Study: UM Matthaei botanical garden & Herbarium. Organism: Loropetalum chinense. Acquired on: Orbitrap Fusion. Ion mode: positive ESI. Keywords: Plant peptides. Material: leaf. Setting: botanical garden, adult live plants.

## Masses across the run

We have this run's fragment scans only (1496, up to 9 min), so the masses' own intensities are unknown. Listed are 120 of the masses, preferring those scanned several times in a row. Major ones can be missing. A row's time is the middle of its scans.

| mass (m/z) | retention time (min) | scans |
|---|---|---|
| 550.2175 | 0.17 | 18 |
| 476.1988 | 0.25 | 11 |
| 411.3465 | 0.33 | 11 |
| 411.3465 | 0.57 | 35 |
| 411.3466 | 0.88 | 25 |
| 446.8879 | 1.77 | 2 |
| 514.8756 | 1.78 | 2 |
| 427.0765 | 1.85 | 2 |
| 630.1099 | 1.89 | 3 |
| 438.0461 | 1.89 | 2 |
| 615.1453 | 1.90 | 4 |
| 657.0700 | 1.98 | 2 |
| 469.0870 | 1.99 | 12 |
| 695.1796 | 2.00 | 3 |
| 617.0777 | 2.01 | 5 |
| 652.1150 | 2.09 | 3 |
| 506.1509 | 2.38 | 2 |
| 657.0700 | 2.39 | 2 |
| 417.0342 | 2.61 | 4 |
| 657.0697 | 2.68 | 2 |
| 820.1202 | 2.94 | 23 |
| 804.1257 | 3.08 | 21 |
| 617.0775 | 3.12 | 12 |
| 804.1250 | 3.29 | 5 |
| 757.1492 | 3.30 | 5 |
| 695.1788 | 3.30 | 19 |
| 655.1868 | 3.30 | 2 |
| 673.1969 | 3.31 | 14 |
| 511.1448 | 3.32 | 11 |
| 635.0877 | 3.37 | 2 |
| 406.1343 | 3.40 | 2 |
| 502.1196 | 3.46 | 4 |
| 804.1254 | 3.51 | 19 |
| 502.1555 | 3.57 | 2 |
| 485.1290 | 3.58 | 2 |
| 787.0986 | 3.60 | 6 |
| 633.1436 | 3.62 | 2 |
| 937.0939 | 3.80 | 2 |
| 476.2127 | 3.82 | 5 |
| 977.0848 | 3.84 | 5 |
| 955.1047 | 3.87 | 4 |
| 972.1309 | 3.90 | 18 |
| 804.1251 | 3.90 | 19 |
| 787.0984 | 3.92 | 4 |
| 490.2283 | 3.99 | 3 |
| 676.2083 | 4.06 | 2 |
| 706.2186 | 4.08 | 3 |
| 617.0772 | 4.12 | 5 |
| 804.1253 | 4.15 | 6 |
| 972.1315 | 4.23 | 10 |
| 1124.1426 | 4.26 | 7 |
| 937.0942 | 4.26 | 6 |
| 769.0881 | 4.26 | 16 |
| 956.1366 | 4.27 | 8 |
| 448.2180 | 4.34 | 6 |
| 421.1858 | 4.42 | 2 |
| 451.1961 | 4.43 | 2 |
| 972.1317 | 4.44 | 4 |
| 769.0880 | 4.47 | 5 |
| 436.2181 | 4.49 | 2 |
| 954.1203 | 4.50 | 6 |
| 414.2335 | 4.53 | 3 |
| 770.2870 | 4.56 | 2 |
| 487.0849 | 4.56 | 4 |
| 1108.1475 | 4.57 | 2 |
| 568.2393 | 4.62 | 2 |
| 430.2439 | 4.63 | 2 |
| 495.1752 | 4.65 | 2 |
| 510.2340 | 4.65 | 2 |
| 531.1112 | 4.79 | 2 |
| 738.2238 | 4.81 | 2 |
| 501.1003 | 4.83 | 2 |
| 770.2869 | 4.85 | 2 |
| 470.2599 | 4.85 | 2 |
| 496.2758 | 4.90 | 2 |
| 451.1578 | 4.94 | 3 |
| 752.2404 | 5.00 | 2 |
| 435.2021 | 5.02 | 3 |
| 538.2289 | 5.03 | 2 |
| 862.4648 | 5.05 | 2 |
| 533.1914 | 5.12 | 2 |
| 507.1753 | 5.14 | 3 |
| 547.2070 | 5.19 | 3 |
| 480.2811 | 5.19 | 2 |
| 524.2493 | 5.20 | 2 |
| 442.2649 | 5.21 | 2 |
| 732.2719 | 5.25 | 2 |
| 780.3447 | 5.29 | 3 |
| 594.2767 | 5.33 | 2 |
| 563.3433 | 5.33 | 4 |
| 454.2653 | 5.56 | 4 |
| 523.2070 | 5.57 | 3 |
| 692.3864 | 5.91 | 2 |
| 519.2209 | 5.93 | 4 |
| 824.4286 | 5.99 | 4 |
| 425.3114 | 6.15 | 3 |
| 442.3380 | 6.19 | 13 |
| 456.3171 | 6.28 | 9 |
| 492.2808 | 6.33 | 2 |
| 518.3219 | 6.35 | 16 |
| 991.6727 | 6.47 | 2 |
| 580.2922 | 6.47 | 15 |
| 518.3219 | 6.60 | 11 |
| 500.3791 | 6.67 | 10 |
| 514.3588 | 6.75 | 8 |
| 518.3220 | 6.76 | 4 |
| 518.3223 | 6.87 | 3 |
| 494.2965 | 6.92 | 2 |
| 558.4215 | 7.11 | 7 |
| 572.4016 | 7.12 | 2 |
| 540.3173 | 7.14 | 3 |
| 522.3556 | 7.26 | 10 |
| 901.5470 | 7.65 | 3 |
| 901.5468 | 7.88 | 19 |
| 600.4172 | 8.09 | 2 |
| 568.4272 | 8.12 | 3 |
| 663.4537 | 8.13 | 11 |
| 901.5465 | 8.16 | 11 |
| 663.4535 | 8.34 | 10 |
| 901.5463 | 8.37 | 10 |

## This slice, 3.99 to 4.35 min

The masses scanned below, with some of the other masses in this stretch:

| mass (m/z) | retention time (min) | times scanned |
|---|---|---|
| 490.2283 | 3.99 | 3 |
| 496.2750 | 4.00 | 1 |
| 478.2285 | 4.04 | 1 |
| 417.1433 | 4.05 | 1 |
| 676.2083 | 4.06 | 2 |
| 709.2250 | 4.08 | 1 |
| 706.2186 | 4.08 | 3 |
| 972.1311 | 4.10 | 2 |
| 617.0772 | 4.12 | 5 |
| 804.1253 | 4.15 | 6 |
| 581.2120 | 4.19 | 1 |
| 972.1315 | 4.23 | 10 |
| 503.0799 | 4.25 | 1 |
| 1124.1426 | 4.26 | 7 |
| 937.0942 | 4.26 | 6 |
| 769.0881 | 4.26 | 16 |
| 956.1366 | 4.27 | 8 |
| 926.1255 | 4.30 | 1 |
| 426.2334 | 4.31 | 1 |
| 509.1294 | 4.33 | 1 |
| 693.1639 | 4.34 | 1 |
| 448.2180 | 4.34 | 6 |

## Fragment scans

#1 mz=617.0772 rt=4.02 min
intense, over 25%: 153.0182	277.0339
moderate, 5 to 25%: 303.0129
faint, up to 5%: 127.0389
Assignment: Ion formula C27H21O17+; adduct and structure open. (p = 0.99). Likely class: Tannins.
Assigned peaks:
- 127.0389: C6H7O3+
- 153.0182: C7H5O4+
- 277.0339: C13H9O7+

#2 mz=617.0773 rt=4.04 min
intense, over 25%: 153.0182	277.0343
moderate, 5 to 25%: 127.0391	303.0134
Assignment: Ion formula C27H21O17+; adduct and structure open. (p = 0.99). Likely class: Tannins.
Assigned peaks:
- 127.0391: C6H7O3+
- 153.0182: C7H5O4+
- 277.0343: C13H9O7+

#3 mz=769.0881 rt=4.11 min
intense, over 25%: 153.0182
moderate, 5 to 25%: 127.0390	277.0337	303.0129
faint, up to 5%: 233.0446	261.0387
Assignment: Ion formula C34H25O21+; adduct and structure open. (p = 0.98). Likely class: Tannins.
Assigned peaks:
- 127.0390: C6H7O3+
- 153.0182: C7H5O4+
- 277.0337: C13H9O7+

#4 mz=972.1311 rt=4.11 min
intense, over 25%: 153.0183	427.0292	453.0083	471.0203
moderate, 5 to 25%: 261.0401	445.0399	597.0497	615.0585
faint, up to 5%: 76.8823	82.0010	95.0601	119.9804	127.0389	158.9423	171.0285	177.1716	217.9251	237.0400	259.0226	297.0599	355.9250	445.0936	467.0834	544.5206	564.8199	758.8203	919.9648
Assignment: Ion formula C41H34NO27+; adduct and structure open. (p = 0.94). Likely class: Tannins.
Assigned peaks:
- 153.0183: C7H5O4+
- 171.0285: C7H7O5+
- 261.0401: C13H9O6+
- 427.0292: C20H11O11+
- 445.0399: C20H13O12+
- 471.0203: C21H11O13+

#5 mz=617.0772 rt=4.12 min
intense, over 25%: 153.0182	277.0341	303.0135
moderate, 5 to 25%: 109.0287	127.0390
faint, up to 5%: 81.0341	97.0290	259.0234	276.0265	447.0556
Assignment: Ion formula C27H21O17+; adduct and structure open. (p = 0.99). Likely class: Tannins.
Assigned peaks:
- 109.0287: C6H5O2+
- 127.0390: C6H7O3+
- 153.0182: C7H5O4+
- 277.0341: C13H9O7+
- 447.0556: C20H15O12+

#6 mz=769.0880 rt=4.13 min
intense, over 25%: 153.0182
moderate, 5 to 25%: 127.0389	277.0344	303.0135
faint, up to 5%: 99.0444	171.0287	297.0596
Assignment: Ion formula C34H25O21+; adduct and structure open. (p = 0.98). Likely class: Tannins.
Assigned peaks:
- 127.0389: C6H7O3+
- 153.0182: C7H5O4+
- 277.0344: C13H9O7+

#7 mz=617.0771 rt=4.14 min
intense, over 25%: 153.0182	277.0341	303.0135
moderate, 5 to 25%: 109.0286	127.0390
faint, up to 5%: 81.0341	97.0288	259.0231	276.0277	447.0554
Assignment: Ion formula C27H21O17+; adduct and structure open. (p = 0.99). Likely class: Tannins.
Assigned peaks:
- 109.0286: C6H5O2+
- 127.0390: C6H7O3+
- 153.0182: C7H5O4+
- 277.0341: C13H9O7+
- 447.0554: C20H15O12+

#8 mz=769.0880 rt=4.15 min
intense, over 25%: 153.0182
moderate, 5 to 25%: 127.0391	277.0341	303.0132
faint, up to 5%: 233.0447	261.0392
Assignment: Ion formula C34H25O21+; adduct and structure open. (p = 0.98). Likely class: Tannins.
Assigned peaks:
- 127.0391: C6H7O3+
- 153.0182: C7H5O4+
- 277.0341: C13H9O7+

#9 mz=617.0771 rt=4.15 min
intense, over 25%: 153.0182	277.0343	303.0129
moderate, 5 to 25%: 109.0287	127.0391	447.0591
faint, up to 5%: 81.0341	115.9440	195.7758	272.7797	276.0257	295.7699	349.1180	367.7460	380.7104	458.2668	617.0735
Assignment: Ion formula C27H21O17+; adduct and structure open. (p = 0.99). Likely class: Tannins.
Assigned peaks:
- 109.0287: C6H5O2+
- 127.0391: C6H7O3+
- 153.0182: C7H5O4+
- 277.0343: C13H9O7+
- 617.0735: precursor

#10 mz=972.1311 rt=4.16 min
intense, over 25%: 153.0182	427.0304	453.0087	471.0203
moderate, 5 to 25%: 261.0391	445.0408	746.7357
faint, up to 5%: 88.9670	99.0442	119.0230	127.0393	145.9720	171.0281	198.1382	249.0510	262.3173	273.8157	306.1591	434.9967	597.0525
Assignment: Ion formula C41H34NO27+; adduct and structure open. (p = 0.94). Likely class: Tannins.
Assigned peaks:
- 127.0393: C6H7O3+
- 153.0182: C7H5O4+
- 261.0391: C13H9O6+
- 427.0304: C20H11O11+
- 445.0408: C20H13O12+
- 471.0203: C21H11O13+
- 597.0525: C27H17O16+

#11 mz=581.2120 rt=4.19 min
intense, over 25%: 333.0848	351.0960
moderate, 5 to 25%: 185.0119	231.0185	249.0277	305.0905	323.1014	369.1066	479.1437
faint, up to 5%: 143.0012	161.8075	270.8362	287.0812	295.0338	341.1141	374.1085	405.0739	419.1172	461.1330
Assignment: Ion formula probably C28H34N2NaO10+. This ion alone may not settle the call. (p = 0.57).
Assigned peaks:
- 295.0338: C13H8N2NaO5+
- 305.0905: C16H14N2NaO3+
- 323.1014: C16H16N2NaO4+
- 333.0848: C17H14N2NaO4+
- 351.0960: C17H16N2NaO5+
- 369.1066: C17H18N2NaO6+
- 479.1437: C23H24N2NaO8+

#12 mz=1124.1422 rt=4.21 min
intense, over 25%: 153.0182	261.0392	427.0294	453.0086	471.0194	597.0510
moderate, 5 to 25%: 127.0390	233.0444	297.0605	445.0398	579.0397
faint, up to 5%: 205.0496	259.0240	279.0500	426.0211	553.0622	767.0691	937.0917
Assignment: Ion formula C48H38NO31+; adduct and structure open. (p = 0.99). Likely class: Tannins.
Assigned peaks:
- 127.0390: C6H7O3+
- 153.0182: C7H5O4+
- 233.0444: C12H9O5+
- 261.0392: C13H9O6+
- 297.0605: C13H13O8+
- 427.0294: C20H11O11+
- 445.0398: C20H13O12+
- 471.0194: C21H11O13+

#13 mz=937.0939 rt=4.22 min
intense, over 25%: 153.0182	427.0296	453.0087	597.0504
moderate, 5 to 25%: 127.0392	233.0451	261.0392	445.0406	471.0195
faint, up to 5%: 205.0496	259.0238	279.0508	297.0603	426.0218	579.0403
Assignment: C41H29O26+; most likely C41H28O26 as [M+H]+. No structure assigned. (p = 0.82).
Assigned peaks:
- 127.0392: C6H7O3+
- 153.0182: C7H5O4+
- 233.0451: C12H9O5+
- 261.0392: C13H9O6+
- 427.0296: C20H11O11+
- 445.0406: C20H13O12+
- 471.0195: C21H11O13+
- 597.0504: C27H17O16+
Chance of each structure for C41H28O26 [M+H]+:
- O=C(OC1C(O)OC2COC(=O)c3cc4c(c(O)c3-c3c(cc(O)c(O)c3O)C(=O)OC2C1OC(=O)c1cc(O)c(O)c(O)c1)OC(=O)c1cc(O)c(O)c(O)c1O4)c1cc(O)c(O)c(O)c1 (in silico) 11%
- not listed 89%

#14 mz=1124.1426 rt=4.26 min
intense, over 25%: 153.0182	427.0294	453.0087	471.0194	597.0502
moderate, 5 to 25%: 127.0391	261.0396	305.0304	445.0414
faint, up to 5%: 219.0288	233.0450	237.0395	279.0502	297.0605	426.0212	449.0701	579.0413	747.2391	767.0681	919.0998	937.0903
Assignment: Ion formula C48H38NO31+; adduct and structure open. (p = 0.99). Likely class: Tannins.
Assigned peaks:
- 127.0391: C6H7O3+
- 153.0182: C7H5O4+
- 261.0396: C13H9O6+
- 297.0605: C13H13O8+
- 305.0304: C14H9O8+
- 427.0294: C20H11O11+
- 445.0414: C20H13O12+
- 471.0194: C21H11O13+

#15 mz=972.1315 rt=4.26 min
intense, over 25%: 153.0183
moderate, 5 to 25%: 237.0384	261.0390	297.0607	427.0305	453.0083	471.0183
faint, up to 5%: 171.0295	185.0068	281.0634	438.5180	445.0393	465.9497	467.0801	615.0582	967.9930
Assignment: Ion formula C41H34NO27+; adduct and structure open. (p = 0.94). Likely class: Tannins.
Assigned peaks:
- 153.0183: C7H5O4+
- 171.0295: C7H7O5+
- 261.0390: C13H9O6+
- 297.0607: C13H13O8+
- 427.0305: C20H11O11+

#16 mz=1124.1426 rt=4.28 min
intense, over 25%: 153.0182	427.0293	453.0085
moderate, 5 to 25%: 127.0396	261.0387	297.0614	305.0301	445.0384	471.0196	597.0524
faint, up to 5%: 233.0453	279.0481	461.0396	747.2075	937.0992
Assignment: Ion formula C48H38NO31+; adduct and structure open. (p = 0.99). Likely class: Tannins.
Assigned peaks:
- 127.0396: C6H7O3+
- 153.0182: C7H5O4+
- 233.0453: C12H9O5+
- 297.0614: C13H13O8+
- 305.0301: C14H9O8+
- 427.0293: C20H11O11+
- 471.0196: C21H11O13+

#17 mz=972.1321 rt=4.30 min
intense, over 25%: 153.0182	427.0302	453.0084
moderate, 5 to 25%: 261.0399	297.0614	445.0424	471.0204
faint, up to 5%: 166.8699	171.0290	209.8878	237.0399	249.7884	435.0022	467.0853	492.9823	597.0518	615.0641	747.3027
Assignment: Ion formula C41H34NO27+; adduct and structure open. (p = 0.94). Likely class: Tannins.
Assigned peaks:
- 153.0182: C7H5O4+
- 261.0399: C13H9O6+
- 297.0614: C13H13O8+
- 427.0302: C20H11O11+
- 471.0204: C21H11O13+
- 597.0518: C27H17O16+
- 615.0641: C27H19O17+

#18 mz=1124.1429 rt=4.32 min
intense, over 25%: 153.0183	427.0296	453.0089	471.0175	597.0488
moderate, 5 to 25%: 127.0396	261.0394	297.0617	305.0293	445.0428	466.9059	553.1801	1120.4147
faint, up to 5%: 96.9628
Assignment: Ion formula C48H38NO31+; adduct and structure open. (p = 0.99). Likely class: Tannins.
Assigned peaks:
- 127.0396: C6H7O3+
- 153.0183: C7H5O4+
- 261.0394: C13H9O6+
- 297.0617: C13H13O8+
- 305.0293: C14H9O8+
- 427.0296: C20H11O11+

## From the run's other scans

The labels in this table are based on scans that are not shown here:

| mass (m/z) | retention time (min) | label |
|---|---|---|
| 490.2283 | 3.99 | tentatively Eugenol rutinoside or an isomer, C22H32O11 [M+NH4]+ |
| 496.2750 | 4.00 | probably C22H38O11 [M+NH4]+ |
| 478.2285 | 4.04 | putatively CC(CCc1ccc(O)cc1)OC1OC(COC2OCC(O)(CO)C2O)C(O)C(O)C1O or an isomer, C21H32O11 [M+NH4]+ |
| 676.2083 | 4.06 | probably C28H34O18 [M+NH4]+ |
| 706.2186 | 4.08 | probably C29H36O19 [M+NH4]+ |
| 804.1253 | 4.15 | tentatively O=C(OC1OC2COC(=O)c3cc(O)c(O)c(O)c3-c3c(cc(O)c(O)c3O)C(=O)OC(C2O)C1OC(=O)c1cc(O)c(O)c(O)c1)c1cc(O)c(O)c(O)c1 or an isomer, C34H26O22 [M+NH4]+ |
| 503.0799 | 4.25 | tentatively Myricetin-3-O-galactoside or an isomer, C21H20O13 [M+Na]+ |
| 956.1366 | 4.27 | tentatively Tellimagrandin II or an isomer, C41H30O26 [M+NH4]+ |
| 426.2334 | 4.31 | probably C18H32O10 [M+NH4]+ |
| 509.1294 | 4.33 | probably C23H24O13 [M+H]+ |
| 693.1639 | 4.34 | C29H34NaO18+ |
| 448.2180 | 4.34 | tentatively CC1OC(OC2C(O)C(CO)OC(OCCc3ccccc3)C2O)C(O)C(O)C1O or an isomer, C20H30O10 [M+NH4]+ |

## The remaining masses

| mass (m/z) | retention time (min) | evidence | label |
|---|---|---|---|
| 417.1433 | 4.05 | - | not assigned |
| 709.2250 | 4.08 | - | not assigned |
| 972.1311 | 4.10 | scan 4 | C41H34NO27+ |
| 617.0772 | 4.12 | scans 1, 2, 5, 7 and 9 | C27H21O17+ |
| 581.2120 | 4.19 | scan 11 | tentatively C28H34N2NaO10+ |
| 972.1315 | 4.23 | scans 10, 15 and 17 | C41H34NO27+ |
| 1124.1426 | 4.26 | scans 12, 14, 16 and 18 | C48H38NO31+ |
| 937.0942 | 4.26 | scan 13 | probably C41H28O26 [M+H]+ |
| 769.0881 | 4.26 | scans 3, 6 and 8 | C34H25O21+ |
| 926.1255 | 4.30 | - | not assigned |